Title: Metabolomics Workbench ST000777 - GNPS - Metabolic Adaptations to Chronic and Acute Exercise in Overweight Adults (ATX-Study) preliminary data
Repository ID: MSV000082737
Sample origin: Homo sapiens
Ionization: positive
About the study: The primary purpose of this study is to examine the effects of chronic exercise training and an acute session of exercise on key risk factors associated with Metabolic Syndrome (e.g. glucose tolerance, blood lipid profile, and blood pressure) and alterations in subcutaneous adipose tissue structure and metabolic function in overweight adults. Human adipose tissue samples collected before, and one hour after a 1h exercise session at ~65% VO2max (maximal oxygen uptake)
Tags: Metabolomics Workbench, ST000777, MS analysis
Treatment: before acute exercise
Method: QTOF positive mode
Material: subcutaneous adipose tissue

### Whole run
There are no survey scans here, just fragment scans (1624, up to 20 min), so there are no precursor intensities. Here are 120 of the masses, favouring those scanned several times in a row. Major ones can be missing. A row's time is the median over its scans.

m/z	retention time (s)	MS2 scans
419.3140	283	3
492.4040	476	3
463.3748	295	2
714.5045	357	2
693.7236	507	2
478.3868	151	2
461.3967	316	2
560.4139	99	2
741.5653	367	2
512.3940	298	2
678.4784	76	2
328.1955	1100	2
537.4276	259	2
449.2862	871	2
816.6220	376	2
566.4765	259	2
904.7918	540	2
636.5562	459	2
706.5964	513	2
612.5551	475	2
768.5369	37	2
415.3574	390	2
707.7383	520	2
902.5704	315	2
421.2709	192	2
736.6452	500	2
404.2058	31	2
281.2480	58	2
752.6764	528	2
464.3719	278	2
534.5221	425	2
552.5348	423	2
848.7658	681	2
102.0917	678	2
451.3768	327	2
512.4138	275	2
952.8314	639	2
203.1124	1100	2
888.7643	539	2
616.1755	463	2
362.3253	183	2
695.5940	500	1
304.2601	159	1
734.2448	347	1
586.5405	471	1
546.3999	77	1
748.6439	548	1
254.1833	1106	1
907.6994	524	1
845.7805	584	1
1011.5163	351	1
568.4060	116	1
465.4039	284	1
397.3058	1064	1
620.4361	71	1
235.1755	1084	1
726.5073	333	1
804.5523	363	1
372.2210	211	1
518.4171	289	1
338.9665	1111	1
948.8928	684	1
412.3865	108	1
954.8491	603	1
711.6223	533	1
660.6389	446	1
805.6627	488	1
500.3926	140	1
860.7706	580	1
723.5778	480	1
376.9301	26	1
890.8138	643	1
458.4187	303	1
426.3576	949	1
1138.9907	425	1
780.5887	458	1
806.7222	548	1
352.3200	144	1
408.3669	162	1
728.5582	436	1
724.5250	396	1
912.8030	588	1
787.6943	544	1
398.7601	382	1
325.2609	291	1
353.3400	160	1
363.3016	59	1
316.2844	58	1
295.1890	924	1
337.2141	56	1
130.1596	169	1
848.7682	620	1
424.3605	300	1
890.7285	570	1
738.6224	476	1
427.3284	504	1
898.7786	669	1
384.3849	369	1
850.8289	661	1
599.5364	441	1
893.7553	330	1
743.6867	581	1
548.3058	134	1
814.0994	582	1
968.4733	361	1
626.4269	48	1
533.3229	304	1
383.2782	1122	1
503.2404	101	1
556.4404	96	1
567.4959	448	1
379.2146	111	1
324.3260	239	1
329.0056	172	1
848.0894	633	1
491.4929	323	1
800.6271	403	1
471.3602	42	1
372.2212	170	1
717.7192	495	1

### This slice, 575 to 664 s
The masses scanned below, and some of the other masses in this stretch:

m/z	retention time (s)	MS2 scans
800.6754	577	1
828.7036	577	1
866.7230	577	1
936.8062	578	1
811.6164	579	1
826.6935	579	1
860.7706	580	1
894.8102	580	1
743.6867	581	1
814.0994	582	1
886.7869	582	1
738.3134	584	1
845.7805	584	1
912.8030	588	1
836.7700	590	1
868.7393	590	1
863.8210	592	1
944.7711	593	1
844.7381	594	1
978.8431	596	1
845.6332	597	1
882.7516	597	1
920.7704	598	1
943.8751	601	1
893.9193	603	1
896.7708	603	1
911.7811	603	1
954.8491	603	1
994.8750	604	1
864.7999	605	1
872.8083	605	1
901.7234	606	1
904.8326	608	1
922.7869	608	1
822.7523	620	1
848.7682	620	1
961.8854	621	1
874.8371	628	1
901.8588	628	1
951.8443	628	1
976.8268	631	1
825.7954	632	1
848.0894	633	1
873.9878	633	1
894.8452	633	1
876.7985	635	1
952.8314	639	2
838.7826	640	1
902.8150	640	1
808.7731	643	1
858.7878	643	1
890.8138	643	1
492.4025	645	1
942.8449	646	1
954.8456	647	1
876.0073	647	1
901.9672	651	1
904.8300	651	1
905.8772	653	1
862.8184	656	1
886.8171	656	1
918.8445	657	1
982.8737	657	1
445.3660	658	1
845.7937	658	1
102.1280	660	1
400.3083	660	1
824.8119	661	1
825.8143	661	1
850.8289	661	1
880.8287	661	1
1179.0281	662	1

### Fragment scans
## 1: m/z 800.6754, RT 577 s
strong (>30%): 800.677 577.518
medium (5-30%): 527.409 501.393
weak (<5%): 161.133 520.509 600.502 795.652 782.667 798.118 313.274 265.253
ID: Best ion formula, uncertain: C50H90NO6+.
Peaks: 800.677 C50H90NO6+ (precursor); 577.518 C37H69O4+; 527.409 C34H55O4+; 501.393 C32H53O4+; 161.133 C12H17+

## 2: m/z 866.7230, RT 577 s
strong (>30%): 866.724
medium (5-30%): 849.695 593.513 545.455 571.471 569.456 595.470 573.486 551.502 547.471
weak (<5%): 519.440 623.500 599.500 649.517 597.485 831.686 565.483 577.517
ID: Level 3: TG 52:7 | C55H92O6 | [M+NH4]+. Sum composition; the individual chains are not resolved.
Peaks: 866.724 C55H96NO6+ (precursor); 849.695 C55H93O6+ loss of NH3; 831.686 C55H91O5+ loss of H2O + NH3; 649.517 C43H69O4+; 623.500 C41H67O4+; 599.500 C39H67O4+; 597.485 C39H65O4+; 595.470 C39H63O4+; 593.513 C37H69O5+; 577.517 C37H69O4+; 573.486 C37H65O4+; 571.471 C37H63O4+; 569.456 C37H61O4+; 565.483 C35H65O5+; 551.502 C35H67O4+; 547.471 C35H63O4+; 545.455 C35H61O4+; 519.440 C33H59O4+

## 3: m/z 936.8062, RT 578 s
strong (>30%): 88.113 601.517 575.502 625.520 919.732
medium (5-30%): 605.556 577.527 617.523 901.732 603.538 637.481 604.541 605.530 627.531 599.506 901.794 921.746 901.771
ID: Best ion formula, uncertain: C60H106NO6+. This scan alone may not settle the call.
Peaks: 901.771 C60H101O5+ loss of H2O + NH3; 637.481 C41H65O5+; 627.531 C41H71O4+; 625.520 C41H69O4+; 605.530 C42H69O2+; 601.517 C39H69O4+; 599.506 C39H67O4+; 575.502 C37H67O4+

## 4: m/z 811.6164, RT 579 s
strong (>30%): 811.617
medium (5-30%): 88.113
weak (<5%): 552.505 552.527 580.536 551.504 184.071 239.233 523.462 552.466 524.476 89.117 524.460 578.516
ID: Best ion formula, uncertain: C49H88KO6+. This ion alone may not settle the call.

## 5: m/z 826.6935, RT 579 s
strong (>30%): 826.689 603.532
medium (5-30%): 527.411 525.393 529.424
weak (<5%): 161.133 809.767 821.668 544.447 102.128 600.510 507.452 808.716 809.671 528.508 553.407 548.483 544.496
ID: Best ion formula, uncertain: C52H92NO6+.
Peaks: 826.689 C52H92NO6+ (precursor); 603.532 C39H71O4+; 529.424 C34H57O4+; 527.411 C34H55O4+; 525.393 C34H53O4+; 161.133 C12H17+

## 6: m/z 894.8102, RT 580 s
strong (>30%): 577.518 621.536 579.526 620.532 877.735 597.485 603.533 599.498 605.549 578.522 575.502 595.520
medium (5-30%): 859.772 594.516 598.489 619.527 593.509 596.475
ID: Best ion formula, uncertain: C55H108NO7+.

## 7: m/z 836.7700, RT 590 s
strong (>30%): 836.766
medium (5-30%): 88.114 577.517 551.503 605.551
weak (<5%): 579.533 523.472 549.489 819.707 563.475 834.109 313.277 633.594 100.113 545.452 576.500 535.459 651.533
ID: Ion formula C52H102NO6+; adduct and structure open. Likely class: Glycerolipids.
Peaks: 836.766 C52H102NO6+ (precursor); 605.551 C39H73O4+; 579.533 C37H71O4+; 577.517 C37H69O4+; 551.503 C35H67O4+; 549.489 C35H65O4+; 523.472 C33H63O4+

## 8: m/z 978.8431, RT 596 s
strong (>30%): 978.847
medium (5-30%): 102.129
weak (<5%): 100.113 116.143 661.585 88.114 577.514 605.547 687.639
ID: Best ion formula, uncertain: C63H112NO6+. This scan alone may not settle the call.
Peaks: 978.847 C63H112NO6+ (precursor); 605.547 C39H73O4+; 116.143 C7H18N+; 102.129 C6H16N+; 100.113 C6H14N+

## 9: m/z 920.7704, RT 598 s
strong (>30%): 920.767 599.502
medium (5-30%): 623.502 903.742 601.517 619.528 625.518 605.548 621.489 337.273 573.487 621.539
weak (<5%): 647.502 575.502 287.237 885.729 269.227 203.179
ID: triacylglycerol; TG 56:8; C59H98O6; [M+NH4]+.
Peaks: 920.767 C59H102NO6+ (precursor); 903.742 C59H99O6+ loss of NH3; 885.729 C59H97O5+ loss of H2O + NH3; 647.502 C43H67O4+; 625.518 C41H69O4+; 623.502 C41H67O4+; 621.489 C41H65O4+; 619.528 C39H71O5+; 605.548 C39H73O4+; 601.517 C39H69O4+; 599.502 C39H67O4+; 575.502 C37H67O4+; 573.487 C37H65O4+; 337.273 C21H37O3+; 287.237 C20H31O+; 269.227 C20H29+

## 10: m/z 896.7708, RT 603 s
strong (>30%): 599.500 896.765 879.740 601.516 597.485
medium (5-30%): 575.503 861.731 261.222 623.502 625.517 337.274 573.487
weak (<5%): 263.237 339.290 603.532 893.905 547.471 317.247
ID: [M+NH4]+ of TG 54:6, C57H98O6 (rule-based lipid annotation). Sum composition; the individual chains are not resolved.
Peaks: 896.765 C57H102NO6+ (precursor); 879.740 C57H99O6+ loss of NH3; 861.731 C57H97O5+ loss of H2O + NH3; 625.517 C41H69O4+; 623.502 C41H67O4+; 601.516 C39H69O4+; 599.500 C39H67O4+; 597.485 C39H65O4+; 575.503 C37H67O4+; 573.487 C37H65O4+; 339.290 C21H39O3+; 337.274 C21H37O3+; 263.237 C18H31O+; 261.222 C18H29O+

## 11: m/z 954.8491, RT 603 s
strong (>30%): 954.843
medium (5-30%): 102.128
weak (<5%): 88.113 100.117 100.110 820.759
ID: Best ion formula, uncertain: C61H112NO6+.

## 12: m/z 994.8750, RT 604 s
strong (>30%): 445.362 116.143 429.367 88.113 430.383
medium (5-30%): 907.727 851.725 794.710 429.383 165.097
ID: By mass alone: 116.143 C7H18N+, 88.113 C5H14N+.

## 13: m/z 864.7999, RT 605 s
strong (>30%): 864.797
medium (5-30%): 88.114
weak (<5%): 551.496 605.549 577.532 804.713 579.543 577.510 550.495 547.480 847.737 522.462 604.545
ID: Ion formula C54H106NO6+; adduct and structure open. This scan alone may not settle the call.

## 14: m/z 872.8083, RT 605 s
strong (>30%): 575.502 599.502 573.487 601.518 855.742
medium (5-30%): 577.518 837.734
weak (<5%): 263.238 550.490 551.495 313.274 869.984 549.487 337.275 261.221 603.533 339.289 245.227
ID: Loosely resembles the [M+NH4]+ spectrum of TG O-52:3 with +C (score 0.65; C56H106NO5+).

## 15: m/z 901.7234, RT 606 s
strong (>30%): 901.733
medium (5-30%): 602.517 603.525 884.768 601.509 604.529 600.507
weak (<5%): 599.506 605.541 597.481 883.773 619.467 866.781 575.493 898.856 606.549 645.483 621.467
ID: Comes out with scan 10, and the two masses fit one molecule, C57H98O6, as [M+NH4]+ there and [M+Na]+ here. That would make the ion C57H98NaO6+.

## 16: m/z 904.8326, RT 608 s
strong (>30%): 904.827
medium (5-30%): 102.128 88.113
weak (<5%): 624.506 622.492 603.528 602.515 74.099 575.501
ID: Best ion formula, uncertain: C57H110NO6+.

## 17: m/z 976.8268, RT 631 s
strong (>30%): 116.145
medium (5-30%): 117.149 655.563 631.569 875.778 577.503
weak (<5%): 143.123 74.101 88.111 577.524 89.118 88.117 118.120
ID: Best ion formula, uncertain: C63H110NO6+.

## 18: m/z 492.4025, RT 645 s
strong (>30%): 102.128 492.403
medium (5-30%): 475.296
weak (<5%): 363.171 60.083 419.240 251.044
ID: By mass alone: 102.128 C6H16N+. Tentative formulas, best first: C30H54NO4+, score 0.19.

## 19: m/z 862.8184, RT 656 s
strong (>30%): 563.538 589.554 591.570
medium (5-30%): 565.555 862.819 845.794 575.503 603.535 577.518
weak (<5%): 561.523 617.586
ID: [M+NH4]+ of C55H104O5. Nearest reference: TG O-52:2; the fit is partial.
Peaks: 862.819 C55H108NO5+ (precursor); 589.554 C39H73O3+; 577.518 C37H69O4+; 565.555 C37H73O3+; 563.538 C37H71O3+; 561.523 C37H69O3+

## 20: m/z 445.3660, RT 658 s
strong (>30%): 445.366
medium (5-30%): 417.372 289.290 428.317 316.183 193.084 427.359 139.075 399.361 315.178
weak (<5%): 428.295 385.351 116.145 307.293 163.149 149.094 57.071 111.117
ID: Best ion formula, uncertain: C29H49O3+.

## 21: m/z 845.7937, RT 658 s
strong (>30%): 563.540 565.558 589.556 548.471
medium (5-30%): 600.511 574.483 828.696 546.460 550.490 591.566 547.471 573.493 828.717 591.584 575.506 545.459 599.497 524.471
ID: Comes out with scan 19, and the two masses fit one molecule, C55H104O5, as [M+NH4]+ there and [M+H]+ here. That would make the ion C55H105O5+.
Peaks: 589.556 C39H73O3+; 575.506 C37H67O4+; 565.558 C37H73O3+; 563.540 C37H71O3+; 547.471 C35H63O4+

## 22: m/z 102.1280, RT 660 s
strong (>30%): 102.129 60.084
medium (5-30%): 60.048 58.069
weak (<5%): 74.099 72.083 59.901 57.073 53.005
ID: Best ion formula, uncertain: C6H16N+. May be an in-source fragment.

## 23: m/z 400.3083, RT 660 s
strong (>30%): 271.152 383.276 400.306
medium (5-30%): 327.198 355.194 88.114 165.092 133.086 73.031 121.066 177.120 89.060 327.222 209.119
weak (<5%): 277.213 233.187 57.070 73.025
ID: Best ion formula, uncertain: C22H42NO5+. This scan alone may not settle the call.

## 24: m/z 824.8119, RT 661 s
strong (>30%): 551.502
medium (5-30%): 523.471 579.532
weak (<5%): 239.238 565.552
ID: Best ion formula, uncertain: C52H106NO5+. Some main peaks are unassigned, so the spectrum may be mixed.

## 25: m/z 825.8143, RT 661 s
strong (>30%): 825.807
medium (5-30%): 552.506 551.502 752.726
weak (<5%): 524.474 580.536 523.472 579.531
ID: Best ion formula, uncertain: C52H106NO5+. What was isolated is the M+1 isotope of that ion.

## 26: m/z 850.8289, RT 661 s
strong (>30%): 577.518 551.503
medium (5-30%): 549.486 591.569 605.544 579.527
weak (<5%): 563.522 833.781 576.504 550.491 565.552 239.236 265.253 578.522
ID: Best ion formula, uncertain: C54H108NO5+.

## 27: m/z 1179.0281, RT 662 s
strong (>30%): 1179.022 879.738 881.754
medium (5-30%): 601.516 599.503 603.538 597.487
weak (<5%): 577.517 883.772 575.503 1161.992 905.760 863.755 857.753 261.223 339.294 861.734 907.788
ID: Best ion formula, uncertain: C75H136NO8+.
Possible structures for C75H132O8 [M+NH4]+ (probability): CCC=CCC=CCC=CCCCCCCCC(=O)OC(COC(=O)CCCCCCCC=CCC=CCCCCC)COC(=O)CCCCCC(CCCCCCCCCCC)OC(=O)CCCCCCCC=CCCCCCCCC (in silico) 11%; something else 89%
Peaks: 1179.022 C75H136NO8+ (precursor); 905.760 C59H101O6+; 883.772 C57H103O6+; 881.754 C57H101O6+; 879.738 C57H99O6+; 863.755 C57H99O5+

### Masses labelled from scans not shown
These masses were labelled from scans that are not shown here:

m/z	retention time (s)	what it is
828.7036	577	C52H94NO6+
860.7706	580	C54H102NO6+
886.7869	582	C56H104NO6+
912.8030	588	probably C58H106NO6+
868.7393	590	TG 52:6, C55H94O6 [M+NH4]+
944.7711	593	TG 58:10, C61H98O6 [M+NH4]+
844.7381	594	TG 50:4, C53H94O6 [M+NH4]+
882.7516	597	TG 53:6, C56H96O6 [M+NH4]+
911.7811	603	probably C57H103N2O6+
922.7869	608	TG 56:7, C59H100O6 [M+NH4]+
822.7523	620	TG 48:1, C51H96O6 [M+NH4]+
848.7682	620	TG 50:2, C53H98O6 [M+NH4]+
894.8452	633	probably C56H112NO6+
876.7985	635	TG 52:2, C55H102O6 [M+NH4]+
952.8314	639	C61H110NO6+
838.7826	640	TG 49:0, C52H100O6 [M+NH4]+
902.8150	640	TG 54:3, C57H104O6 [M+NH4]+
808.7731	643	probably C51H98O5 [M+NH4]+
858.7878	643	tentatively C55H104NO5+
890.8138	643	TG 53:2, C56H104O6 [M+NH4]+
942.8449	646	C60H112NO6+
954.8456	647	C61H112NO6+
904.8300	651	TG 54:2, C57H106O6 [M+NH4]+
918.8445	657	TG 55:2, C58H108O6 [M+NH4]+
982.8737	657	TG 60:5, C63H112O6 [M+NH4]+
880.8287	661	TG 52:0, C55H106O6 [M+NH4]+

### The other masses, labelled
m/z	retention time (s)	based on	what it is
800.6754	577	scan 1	tentatively C50H90NO6+
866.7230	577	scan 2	TG 52:7, C55H92O6 [M+NH4]+
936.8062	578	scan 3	tentatively C60H106NO6+
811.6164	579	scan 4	tentatively C49H88KO6+
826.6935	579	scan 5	tentatively C52H92NO6+
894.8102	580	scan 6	tentatively C55H108NO7+
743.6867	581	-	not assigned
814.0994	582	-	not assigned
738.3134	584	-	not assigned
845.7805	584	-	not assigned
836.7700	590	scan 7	C52H102NO6+
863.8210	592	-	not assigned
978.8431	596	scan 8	tentatively C63H112NO6+
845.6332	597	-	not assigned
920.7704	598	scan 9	TG 56:8, C59H98O6 [M+NH4]+
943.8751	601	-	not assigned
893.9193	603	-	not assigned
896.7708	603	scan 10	TG 54:6, C57H98O6 [M+NH4]+
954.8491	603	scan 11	tentatively C61H112NO6+
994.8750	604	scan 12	not assigned
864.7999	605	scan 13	probably C54H106NO6+
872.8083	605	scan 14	not assigned
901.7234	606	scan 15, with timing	probably [M+Na]+ of the molecule that gives 896.7708 (TG 54:6)
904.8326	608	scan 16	tentatively C57H110NO6+
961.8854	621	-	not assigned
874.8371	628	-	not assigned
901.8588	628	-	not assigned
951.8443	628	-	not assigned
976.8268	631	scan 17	tentatively C63H110NO6+
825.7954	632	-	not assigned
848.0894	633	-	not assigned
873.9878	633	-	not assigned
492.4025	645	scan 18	not assigned
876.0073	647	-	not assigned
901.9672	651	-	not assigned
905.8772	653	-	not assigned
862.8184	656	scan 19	tentatively TG O-52:2 or an isomer, C55H104O5 [M+NH4]+
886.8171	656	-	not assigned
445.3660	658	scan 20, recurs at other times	tentatively C29H49O3+ (perhaps background, or a peak's tail)
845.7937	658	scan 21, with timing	probably [M+H]+ of the molecule that gives 862.8184 (tentatively TG O-52:2 or an isomer)
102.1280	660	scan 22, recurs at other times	tentatively C6H16N+ (perhaps background, or a peak's tail)
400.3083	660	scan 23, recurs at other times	tentatively C22H42NO5+ (perhaps background, or a peak's tail)
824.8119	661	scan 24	tentatively C52H106NO5+ (the spectrum may be mixed)
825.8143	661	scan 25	perhaps an isotope peak of C52H106NO5+
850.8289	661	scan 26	tentatively C54H108NO5+
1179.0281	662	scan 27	tentatively C75H136NO8+

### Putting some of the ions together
- At 603 s, 2 masses probably come from one molecule, TG 54:6 (C57H98O6): 896.7708 [M+NH4]+ and 901.7234 [M+Na]+.
- At 656 s, 2 masses probably come from one molecule, tentatively TG O-52:2 or an isomer (C55H104O5): 862.8184 [M+NH4]+ and 845.7937 [M+H]+.